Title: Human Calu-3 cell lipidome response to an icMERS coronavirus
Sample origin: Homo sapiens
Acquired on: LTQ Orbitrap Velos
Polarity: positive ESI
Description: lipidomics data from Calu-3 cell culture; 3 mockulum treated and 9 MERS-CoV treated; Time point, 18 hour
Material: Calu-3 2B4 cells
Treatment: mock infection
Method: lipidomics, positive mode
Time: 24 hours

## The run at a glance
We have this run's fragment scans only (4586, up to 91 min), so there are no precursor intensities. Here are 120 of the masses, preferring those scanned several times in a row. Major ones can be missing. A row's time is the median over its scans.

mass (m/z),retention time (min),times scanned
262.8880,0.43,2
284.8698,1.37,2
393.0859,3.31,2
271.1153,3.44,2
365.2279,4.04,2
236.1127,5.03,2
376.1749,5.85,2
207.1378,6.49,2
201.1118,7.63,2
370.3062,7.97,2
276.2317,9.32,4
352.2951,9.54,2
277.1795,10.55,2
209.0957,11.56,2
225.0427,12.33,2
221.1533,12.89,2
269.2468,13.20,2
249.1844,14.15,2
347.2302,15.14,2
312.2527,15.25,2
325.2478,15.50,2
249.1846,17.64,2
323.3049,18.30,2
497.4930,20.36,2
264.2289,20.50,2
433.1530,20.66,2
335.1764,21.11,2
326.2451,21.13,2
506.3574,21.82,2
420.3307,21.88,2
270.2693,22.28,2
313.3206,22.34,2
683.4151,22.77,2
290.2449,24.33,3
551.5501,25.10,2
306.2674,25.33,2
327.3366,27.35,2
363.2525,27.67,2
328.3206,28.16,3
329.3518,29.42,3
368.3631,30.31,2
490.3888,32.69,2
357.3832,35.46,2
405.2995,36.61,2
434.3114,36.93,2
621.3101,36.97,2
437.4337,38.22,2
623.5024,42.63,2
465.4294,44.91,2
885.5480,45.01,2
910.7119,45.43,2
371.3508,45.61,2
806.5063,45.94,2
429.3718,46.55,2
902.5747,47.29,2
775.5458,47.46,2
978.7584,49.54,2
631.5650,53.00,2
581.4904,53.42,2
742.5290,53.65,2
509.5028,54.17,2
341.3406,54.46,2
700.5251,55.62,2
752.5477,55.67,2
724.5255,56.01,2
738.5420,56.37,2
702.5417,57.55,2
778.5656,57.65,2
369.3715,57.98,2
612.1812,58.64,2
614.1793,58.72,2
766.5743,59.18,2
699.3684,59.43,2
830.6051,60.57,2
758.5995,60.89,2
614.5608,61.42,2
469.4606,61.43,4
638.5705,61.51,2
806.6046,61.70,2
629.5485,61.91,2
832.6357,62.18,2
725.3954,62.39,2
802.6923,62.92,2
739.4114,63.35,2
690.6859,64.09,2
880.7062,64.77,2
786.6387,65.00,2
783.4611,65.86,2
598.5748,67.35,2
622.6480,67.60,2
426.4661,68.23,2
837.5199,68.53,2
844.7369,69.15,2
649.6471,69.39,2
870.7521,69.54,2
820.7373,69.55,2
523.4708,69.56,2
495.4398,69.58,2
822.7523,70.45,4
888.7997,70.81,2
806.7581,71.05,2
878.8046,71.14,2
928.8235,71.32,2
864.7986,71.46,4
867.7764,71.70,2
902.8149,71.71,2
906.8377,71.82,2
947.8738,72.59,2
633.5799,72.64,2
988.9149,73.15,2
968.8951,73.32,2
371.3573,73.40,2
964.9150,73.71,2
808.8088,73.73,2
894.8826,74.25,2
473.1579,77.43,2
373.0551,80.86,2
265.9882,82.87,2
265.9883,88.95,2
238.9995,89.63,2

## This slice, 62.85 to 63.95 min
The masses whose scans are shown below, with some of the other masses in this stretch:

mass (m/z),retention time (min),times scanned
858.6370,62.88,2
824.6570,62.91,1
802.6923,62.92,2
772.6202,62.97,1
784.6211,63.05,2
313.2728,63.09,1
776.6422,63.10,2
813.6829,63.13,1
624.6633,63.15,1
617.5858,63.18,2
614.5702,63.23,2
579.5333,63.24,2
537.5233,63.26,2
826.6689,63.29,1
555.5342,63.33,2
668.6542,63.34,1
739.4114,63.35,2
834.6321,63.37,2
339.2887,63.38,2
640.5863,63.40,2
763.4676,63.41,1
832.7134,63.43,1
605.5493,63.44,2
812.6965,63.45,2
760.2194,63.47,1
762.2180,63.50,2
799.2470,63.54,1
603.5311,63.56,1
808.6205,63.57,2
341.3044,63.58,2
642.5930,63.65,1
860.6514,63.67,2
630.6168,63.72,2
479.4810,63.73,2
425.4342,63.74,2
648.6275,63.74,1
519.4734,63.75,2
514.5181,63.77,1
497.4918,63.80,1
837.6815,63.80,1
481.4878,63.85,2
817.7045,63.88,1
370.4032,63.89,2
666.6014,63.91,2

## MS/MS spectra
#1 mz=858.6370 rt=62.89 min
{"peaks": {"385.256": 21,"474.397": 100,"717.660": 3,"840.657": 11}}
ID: Composition C51H89NO7P+; not identified further. Class: Glycerophospholipids. This scan alone may not settle the call.

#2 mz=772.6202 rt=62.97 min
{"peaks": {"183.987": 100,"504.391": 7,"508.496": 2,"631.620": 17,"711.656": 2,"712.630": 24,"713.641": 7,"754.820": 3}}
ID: Ion formula probably C44H87NO7P+. This scan alone may not settle the call.

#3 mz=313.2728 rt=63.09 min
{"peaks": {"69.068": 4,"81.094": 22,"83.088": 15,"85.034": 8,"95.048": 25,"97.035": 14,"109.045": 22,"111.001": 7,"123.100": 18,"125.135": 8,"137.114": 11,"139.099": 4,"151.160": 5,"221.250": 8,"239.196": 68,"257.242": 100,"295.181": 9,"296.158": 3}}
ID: Ion formula probably C19H37O3+. This scan alone may not settle the call. Much of the strong signal is not assigned to this ion.

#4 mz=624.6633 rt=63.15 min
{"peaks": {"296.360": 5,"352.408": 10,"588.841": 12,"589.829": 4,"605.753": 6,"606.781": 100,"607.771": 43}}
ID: Composition C41H86NO2+; not identified further. This scan alone may not settle the call.

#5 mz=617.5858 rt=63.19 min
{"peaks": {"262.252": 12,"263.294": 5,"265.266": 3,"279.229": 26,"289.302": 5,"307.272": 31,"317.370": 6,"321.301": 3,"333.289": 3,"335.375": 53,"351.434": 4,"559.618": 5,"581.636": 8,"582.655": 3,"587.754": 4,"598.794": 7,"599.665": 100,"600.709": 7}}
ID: Ion formula probably C41H77O3+. This scan alone may not settle the call. Much of the strong signal is not assigned to this ion.

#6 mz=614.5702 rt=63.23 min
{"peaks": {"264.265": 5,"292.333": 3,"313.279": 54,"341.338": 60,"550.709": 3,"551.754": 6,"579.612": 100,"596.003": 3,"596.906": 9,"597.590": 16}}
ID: Ion formula probably C37H76NO5+. This scan alone may not settle the call. Much of the strong signal is not assigned to this ion.

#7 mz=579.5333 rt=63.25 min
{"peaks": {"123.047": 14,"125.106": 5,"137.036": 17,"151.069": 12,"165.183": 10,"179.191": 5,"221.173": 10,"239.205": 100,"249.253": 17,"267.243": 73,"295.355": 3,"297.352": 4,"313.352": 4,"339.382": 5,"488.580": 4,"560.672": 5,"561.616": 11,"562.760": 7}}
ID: Ion formula probably C37H71O4+. This scan alone may not settle the call.

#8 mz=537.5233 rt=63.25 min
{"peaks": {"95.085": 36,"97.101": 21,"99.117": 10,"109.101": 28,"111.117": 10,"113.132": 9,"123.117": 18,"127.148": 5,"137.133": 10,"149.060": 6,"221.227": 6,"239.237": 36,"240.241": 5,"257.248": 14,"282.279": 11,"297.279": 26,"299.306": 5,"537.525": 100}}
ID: Formula candidates: C35H69O3+, score 0.79. If right, neutral C35H68O3, [M+H]+. If C35H69O3+: peaks explained: 297.279 C19H37O2+, 257.248 C16H33O2+, 239.237 C16H31O+, 221.227 C16H29+, 137.133 C10H17+, 127.148 C9H19+, 123.117 C9H15+, 113.132 C8H17+, 111.117 C8H15+, 109.101 C8H13+, 99.117 C7H15+, 97.101 C7H13+, 95.085 C7H11+. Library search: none.

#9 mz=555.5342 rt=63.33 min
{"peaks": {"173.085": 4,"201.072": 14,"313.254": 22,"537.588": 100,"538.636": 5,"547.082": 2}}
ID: Ion formula probably C35H71O4+. This scan alone may not settle the call. Much of the strong signal is not assigned to this ion.

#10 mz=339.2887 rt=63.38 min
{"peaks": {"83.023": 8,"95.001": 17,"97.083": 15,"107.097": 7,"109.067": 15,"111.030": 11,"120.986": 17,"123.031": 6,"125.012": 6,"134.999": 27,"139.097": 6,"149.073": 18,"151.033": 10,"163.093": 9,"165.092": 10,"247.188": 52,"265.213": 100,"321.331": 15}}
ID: Ion formula probably C21H39O3+. This scan alone may not settle the call. Much of the strong signal is not assigned to this ion.

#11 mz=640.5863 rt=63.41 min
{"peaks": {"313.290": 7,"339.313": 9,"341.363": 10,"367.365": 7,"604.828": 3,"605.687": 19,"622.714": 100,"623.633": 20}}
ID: Ion formula probably C39H78NO5+. Much of the strong signal is not assigned to this ion.

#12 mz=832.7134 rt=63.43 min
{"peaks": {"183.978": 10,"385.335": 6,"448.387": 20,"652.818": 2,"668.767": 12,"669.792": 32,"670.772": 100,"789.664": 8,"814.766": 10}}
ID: Ion formula probably C48H96NO9+. The selected precursor is its M+2 isotope peak.

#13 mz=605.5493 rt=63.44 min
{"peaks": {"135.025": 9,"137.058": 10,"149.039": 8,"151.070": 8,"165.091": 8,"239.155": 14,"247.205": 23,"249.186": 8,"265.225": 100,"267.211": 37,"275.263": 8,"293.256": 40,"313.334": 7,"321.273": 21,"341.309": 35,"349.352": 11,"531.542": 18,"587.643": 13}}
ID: Composition C39H73O4+; not identified further. This scan alone may not settle the call.

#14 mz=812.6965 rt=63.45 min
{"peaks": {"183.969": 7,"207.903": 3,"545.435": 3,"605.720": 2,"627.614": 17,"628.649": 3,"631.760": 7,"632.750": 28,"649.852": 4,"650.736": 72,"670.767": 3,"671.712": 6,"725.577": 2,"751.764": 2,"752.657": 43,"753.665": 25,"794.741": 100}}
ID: Composition C48H94NO8+; not identified further. This scan alone may not settle the call.

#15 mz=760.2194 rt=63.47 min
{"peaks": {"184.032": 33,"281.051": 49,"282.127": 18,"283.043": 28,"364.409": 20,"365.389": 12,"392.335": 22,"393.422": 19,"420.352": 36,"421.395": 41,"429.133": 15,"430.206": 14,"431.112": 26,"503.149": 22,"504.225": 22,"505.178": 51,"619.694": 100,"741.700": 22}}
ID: Reads as siloxane background ion. This scan alone may not settle the call.

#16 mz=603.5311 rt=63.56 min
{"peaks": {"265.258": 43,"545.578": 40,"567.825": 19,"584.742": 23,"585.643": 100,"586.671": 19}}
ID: Reads as inorganic or metal-containing ion.

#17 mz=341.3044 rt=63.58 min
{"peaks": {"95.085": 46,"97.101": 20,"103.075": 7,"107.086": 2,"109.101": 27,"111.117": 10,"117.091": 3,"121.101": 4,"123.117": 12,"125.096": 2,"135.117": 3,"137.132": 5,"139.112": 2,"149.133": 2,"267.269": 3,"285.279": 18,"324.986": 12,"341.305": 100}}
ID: Tentatively the lipid MG 18:0 (C21H42O4, [M+H-H2O]+).
Peak formulas, by exact mass:
  341.305 C21H41O3+ (precursor)
  285.279 C18H37O2+ (C3H4O lost)
  267.269 C18H35O+ (C3H6O2 lost)
  149.133 C11H17+
  139.112 C9H15O+
  137.132 C10H17+
  135.117 C10H15+
  125.096 C8H13O+
  123.117 C9H15+
  121.101 C9H13+
  117.091 C6H13O2+
  111.117 C8H15+
  109.101 C8H13+
  107.086 C8H11+
  103.075 C5H11O2+
  97.101 C7H13+
  95.085 C7H11+

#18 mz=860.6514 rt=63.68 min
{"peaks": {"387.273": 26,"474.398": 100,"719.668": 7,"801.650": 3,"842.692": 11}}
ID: Composition C51H91NO7P+; not identified further. This scan alone may not settle the call.
Peak formulas, by exact mass:
  719.668 C50H87O2+

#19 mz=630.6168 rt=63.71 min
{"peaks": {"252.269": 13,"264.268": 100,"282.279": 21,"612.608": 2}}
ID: Tentatively the lipid Cer 42:2;O2 (C42H81NO3, [M+H-H2O]+).
Peak formulas, by exact mass:
  282.279 C18H36NO+
  264.268 C18H34N+
  252.269 C17H34N+

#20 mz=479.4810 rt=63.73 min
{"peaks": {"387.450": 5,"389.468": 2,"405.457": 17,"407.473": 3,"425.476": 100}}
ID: Ion formula probably C32H63O2+. This scan alone may not settle the call.

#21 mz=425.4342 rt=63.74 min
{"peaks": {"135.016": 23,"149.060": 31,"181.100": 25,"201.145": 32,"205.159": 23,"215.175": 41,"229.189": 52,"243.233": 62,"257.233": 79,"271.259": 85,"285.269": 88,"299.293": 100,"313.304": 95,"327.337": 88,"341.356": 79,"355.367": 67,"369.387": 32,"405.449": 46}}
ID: Ion formula probably C28H57O2+. Much of the strong signal is not assigned to this ion.

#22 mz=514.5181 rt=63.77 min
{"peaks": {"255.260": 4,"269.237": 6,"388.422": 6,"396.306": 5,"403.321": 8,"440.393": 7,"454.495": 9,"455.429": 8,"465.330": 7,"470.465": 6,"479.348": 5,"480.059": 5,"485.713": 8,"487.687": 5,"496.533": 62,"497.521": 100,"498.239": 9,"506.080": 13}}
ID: Ion formula probably C32H68NO3+. This scan alone may not settle the call.

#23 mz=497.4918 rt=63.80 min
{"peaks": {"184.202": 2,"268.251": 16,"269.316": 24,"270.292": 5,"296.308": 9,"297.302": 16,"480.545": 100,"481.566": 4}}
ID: Ion formula probably C32H65O3+. This scan alone may not settle the call. Much of the strong signal is not assigned to this ion.

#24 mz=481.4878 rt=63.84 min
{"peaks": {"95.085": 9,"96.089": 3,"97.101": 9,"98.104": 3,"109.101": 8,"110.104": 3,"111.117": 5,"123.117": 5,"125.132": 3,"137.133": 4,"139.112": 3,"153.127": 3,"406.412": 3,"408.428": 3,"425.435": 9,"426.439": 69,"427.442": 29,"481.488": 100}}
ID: Fragments with one fitting formula: 137.133 C10H17+, 123.117 C9H15+, 111.117 C8H15+, 109.101 C8H13+, 97.101 C7H13+, 95.085 C7H11+. No formula scored well. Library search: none.

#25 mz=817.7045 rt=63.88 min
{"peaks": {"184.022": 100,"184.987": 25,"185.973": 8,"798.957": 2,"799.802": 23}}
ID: Ion formula probably C47H96N2O6P+. The selected precursor is its M+2 isotope peak.

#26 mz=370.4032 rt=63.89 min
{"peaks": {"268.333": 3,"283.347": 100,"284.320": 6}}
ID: Composition C24H52NO+; not identified further. This scan alone may not settle the call. Much of the strong signal is not assigned to this ion.

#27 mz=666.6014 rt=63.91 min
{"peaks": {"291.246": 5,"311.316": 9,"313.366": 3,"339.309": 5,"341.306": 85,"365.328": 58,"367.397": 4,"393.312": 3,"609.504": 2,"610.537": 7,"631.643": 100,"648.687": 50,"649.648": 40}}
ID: Ion formula probably C41H80NO5+. Much of the strong signal is not assigned to this ion.

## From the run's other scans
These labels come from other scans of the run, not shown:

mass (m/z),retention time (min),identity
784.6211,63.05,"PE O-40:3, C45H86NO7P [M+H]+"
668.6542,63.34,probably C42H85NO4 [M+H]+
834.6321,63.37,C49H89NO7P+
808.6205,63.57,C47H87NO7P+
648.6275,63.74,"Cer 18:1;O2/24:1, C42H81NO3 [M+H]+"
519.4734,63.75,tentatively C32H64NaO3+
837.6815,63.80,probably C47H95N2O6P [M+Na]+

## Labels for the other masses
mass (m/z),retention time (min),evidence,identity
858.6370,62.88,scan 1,probably C51H89NO7P+
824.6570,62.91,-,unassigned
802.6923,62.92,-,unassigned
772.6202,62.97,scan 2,tentatively C44H87NO7P+
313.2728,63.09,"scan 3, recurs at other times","tentatively C19H37O3+ (the spectrum may be mixed) (perhaps background, or a peak's tail)"
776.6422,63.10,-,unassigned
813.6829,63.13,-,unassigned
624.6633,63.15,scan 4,probably C41H86NO2+
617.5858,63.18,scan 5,tentatively C41H77O3+ (the spectrum may be mixed)
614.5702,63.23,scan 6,tentatively C37H76NO5+ (the spectrum may be mixed)
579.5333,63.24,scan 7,tentatively C37H71O4+
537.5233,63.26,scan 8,unassigned
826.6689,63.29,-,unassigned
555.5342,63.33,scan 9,tentatively C35H71O4+ (the spectrum may be mixed)
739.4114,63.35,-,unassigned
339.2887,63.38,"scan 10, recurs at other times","tentatively C21H39O3+ (the spectrum may be mixed) (perhaps background, or a peak's tail)"
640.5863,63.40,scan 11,tentatively C39H78NO5+ (the spectrum may be mixed)
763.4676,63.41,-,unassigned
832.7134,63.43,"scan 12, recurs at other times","perhaps an isotope peak of C48H96NO9+ (perhaps background, or a peak's tail)"
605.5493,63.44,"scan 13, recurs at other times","probably C39H73O4+ (perhaps background, or a peak's tail)"
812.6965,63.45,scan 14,probably C48H94NO8+
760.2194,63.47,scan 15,probably a siloxane background ion
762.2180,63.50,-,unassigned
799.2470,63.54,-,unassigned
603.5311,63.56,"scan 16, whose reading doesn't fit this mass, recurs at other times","unassigned (perhaps background, or a peak's tail)"
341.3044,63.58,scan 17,"tentatively MG 18:0, C21H42O4 [M+H-H2O]+"
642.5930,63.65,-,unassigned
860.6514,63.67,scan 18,probably C51H91NO7P+
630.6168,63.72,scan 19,"tentatively Cer 42:2;O2, C42H81NO3 [M+H-H2O]+"
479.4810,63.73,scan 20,tentatively C32H63O2+
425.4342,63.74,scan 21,tentatively C28H57O2+ (the spectrum may be mixed)
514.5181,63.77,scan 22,tentatively C32H68NO3+
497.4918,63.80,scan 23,tentatively C32H65O3+ (the spectrum may be mixed)
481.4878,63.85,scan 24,unassigned
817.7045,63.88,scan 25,perhaps an isotope peak of C47H96N2O6P+
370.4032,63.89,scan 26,probably C24H52NO+ (the spectrum may be mixed)
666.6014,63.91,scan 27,tentatively C41H80NO5+ (the spectrum may be mixed)